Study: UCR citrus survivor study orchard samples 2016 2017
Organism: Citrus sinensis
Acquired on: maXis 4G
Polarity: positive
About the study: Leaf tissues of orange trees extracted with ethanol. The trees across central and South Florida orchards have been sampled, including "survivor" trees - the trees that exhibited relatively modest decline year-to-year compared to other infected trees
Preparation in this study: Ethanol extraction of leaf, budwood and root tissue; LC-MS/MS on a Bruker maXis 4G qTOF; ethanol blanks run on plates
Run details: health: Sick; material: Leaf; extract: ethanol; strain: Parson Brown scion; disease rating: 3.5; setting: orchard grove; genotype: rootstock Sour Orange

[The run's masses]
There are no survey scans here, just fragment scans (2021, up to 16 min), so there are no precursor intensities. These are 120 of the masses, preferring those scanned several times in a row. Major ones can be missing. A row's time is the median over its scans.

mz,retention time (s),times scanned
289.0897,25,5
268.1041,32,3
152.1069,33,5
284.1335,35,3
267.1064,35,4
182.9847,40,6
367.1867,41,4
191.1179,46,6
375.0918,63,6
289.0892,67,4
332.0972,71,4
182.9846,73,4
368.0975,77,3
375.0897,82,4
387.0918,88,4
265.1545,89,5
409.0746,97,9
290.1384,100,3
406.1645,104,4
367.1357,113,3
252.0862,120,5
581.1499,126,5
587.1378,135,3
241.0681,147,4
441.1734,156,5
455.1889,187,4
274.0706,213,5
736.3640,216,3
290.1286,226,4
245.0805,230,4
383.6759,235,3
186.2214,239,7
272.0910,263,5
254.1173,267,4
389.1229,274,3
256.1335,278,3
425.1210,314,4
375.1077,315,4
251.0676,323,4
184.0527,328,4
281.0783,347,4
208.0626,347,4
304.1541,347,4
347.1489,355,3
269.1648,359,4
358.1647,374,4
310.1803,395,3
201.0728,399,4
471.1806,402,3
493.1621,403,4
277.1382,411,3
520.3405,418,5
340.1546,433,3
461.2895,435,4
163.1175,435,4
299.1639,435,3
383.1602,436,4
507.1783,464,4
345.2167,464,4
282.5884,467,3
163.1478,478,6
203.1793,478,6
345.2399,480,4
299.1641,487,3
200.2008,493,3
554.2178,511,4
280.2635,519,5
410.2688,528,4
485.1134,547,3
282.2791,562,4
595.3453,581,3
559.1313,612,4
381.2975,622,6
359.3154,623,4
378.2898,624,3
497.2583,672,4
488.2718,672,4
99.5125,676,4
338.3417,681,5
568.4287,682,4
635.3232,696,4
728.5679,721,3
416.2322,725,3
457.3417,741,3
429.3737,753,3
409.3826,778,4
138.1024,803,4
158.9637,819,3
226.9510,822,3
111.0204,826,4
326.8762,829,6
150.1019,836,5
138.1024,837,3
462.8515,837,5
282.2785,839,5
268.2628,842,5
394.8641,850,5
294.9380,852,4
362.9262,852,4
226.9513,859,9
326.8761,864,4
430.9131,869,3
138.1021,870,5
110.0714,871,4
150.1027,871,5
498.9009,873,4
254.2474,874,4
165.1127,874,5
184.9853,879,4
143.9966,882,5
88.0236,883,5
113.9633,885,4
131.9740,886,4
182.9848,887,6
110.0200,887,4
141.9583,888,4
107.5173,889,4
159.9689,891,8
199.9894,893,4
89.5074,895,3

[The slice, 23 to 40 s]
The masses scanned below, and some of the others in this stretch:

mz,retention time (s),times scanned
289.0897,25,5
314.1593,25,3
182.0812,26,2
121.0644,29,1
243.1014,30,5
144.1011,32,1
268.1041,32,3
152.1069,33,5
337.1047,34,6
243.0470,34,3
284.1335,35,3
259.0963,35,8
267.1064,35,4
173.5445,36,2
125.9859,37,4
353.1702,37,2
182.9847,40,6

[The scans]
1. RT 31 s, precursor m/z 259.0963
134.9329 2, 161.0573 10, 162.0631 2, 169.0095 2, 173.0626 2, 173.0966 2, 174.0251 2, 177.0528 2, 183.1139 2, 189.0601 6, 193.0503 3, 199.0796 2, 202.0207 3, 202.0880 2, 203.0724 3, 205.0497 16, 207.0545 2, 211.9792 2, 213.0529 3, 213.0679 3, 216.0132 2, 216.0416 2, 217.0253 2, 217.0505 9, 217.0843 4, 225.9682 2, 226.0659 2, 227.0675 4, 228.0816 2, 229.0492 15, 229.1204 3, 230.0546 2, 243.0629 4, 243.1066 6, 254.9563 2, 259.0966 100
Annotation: Neutral losses: C3H2O3 to 173.0966. Fragments: 229.0492 C13H9O4+, 205.0497 C11H9O4+, 173.0966 C12H13O+. Composition C15H15O4+; not identified further.

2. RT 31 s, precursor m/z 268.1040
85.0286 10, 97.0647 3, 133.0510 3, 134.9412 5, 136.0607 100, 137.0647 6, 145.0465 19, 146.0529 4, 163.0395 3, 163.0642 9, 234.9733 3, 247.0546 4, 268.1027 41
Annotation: Neutral losses: C5H8O4 to 136.0607. Likely formula C10H13N5O4 ([M+H]+, ion C10H14N5O4+). This scan alone may not settle the call.
Chance of each structure for C10H13N5O4 [M+H]+:
- 0.18 Adenosine, Nc1ncnc2c1ncn2C1OC(CO)C(O)C1O
- 0.82 other

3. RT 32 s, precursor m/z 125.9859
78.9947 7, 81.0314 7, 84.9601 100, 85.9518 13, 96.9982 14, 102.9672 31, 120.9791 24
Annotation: Probably not a sample metabolite as such: calcium adduct ion, CaC3H4NO2+.

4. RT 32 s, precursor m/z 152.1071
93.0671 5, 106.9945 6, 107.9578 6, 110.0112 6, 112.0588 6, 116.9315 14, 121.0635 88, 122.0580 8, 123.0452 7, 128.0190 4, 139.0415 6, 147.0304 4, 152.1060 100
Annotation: Composition C9H14NO+; not identified further. This scan alone may not settle the call.

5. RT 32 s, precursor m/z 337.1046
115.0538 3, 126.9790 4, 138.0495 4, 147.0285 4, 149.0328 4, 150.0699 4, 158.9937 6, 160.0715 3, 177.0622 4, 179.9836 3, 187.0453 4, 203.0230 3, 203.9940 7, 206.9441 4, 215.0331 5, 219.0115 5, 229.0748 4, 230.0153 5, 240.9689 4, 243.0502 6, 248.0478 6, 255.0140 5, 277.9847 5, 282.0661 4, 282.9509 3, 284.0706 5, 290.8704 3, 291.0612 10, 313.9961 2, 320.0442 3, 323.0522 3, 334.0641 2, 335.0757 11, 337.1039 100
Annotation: Best ion formula, uncertain: C18H18NaO5+. Another ion of the same compound would help confirm this.

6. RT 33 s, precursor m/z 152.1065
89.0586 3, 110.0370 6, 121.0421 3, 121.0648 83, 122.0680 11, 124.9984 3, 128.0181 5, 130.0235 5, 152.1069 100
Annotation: Neutral losses: CH5N to 121.0648. Composition C9H14NO+; not identified further. This scan alone may not settle the call.

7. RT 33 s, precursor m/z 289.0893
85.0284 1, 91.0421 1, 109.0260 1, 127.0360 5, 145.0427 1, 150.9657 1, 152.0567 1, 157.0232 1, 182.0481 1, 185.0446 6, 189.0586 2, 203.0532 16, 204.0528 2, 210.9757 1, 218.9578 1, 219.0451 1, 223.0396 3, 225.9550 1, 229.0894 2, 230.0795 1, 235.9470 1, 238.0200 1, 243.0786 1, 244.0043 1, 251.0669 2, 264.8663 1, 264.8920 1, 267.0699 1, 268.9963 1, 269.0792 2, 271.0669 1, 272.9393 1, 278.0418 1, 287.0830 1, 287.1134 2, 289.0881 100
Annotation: Neutral losses: C6H10O5 to 127.0360. Best ion formula, uncertain: C10H18NaO8+.

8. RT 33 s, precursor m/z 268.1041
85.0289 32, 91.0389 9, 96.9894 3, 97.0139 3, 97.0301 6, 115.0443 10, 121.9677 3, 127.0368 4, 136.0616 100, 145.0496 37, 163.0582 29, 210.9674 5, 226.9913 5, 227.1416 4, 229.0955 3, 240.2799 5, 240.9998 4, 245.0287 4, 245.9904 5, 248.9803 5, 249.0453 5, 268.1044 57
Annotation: Neutral losses: C5H8O4 to 136.0616. [M+H]+ of C10H13N5O4; a weak lead is Adenosine, Nc1ncnc2c1ncn2C1OC(CO)C(O)C1O or something close to it.
Chance of each structure for C10H13N5O4 [M+H]+:
- 0.49 Adenosine, Nc1ncnc2c1ncn2C1OC(CO)C(O)C1O
- 0.51 other

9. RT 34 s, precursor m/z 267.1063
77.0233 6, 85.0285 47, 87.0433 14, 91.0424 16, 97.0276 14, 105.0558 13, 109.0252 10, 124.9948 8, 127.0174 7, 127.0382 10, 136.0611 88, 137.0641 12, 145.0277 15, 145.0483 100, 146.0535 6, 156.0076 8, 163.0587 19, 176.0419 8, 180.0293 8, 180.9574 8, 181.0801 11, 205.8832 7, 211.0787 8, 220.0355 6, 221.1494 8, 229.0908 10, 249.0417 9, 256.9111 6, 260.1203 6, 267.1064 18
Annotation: Neutral losses: C6H12O6 to 87.0433. Composition C10H19O8+; not identified further. This scan alone may not settle the call.

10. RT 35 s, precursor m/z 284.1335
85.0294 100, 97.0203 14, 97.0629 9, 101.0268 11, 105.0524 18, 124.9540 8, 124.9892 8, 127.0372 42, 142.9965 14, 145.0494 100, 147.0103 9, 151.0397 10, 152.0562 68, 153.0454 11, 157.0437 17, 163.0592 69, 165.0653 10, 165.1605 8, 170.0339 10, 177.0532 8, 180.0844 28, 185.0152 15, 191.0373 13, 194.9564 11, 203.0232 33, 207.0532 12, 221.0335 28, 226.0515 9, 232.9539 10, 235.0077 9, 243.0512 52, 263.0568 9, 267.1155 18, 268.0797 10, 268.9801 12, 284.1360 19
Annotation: Best ion formula, uncertain: C10H22NO8+. This scan alone may not settle the call.

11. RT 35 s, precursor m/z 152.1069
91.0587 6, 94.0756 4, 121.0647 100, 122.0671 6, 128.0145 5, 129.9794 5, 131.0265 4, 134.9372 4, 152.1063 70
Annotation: Neutral losses: CH5N to 121.0647. Composition C9H14NO+; not identified further. This scan alone may not settle the call.

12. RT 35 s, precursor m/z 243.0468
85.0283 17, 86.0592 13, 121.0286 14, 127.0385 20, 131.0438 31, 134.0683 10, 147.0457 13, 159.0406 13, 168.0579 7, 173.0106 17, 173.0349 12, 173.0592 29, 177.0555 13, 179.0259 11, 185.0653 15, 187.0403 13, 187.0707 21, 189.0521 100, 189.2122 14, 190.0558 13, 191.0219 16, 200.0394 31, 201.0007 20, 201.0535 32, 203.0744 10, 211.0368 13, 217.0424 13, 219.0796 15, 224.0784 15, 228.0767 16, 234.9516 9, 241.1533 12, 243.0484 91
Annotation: Neutral losses: C3H6 to 201.0007. Best ion formula, uncertain: C8H12NaO7+. Possibly formed in the source.

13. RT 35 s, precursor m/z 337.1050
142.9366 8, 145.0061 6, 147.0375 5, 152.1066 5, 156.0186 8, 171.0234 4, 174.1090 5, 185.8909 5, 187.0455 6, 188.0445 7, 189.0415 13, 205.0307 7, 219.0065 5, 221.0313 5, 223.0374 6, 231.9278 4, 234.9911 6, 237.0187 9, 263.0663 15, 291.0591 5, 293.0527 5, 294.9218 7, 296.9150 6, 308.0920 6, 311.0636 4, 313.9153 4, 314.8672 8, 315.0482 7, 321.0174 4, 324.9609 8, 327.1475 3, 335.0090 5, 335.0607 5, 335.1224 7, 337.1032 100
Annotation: Best ion formula, uncertain: C18H18NaO5+. Another ion of the same compound would help confirm this.

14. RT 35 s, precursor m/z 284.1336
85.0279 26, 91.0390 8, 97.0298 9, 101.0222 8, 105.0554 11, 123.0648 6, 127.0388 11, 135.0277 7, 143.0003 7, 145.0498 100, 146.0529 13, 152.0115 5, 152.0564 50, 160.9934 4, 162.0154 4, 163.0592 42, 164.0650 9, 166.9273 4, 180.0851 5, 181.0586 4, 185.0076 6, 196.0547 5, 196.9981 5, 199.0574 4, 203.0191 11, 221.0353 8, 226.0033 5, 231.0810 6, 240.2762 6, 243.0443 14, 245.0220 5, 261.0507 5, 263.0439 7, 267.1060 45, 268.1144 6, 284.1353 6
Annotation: Neutral losses: NH3 to 267.1060. Best ion formula, uncertain: C10H22NO8+. This scan alone may not settle the call.

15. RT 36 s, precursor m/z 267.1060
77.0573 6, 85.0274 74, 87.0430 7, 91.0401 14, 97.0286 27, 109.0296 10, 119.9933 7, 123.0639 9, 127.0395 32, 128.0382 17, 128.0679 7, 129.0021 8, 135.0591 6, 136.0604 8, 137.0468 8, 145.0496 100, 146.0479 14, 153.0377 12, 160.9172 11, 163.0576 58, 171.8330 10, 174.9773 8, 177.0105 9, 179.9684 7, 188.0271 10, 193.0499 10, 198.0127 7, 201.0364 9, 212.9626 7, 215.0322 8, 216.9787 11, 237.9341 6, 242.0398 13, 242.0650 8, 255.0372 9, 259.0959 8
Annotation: Composition C10H19O8+; not identified further. This scan alone may not settle the call.

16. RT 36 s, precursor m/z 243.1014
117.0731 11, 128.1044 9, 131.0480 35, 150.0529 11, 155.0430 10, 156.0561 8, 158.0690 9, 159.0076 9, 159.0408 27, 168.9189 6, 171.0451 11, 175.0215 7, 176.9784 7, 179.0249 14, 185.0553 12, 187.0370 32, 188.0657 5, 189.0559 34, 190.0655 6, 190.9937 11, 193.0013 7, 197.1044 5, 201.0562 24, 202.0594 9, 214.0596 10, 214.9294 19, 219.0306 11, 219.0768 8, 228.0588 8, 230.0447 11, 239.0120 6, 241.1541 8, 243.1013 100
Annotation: Composition C15H15O3+; not identified further.

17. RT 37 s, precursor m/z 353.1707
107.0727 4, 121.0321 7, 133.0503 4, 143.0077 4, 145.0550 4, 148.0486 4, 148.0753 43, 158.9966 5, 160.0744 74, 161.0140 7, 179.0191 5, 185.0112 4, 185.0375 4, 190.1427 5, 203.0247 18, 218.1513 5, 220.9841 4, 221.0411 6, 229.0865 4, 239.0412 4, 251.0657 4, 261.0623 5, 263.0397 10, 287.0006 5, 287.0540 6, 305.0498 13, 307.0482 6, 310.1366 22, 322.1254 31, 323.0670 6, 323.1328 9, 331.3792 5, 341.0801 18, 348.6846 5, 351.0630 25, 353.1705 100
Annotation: Composition C17H25N2O6+; not identified further. This scan alone may not settle the call.

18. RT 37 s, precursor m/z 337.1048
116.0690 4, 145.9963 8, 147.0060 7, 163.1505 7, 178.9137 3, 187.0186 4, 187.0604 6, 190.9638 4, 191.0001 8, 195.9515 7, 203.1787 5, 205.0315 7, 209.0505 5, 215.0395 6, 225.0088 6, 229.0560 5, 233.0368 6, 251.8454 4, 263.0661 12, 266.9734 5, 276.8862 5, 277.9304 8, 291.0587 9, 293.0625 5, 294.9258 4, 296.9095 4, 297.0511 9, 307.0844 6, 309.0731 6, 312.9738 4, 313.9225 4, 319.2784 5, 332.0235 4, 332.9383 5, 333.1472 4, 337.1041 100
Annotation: Neutral losses: C2H4 to 309.0731. Best ion formula, uncertain: C18H18NaO5+. Another ion of the same compound would help confirm this.

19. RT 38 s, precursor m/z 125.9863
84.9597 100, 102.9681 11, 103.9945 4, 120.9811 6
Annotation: Probably not a sample metabolite as such: calcium adduct ion, CaC3H4NO2+.

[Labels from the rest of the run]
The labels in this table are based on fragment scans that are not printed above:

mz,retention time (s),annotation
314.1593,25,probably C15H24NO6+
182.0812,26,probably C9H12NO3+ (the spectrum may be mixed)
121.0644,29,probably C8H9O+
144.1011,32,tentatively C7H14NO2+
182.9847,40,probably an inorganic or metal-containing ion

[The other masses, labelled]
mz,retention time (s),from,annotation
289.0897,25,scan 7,tentatively C10H18NaO8+
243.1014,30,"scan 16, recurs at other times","probably C15H15O3+ (perhaps background, or a peak's tail)"
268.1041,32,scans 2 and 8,"tentatively Adenosine or an isomer, C10H13N5O4 [M+H]+"
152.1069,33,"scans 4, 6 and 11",probably C9H14NO+
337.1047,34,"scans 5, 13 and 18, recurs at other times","tentatively C18H18NaO5+ (perhaps background, or a peak's tail)"
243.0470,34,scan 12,tentatively C8H12NaO7+
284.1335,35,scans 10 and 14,tentatively C10H22NO8+
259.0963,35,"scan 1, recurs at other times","probably C15H15O4+ (perhaps background, or a peak's tail)"
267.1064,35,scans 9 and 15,probably C10H19O8+
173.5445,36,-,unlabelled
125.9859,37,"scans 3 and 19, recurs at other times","probably a calcium adduct ion (perhaps background, or a peak's tail)"
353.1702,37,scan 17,probably C17H25N2O6+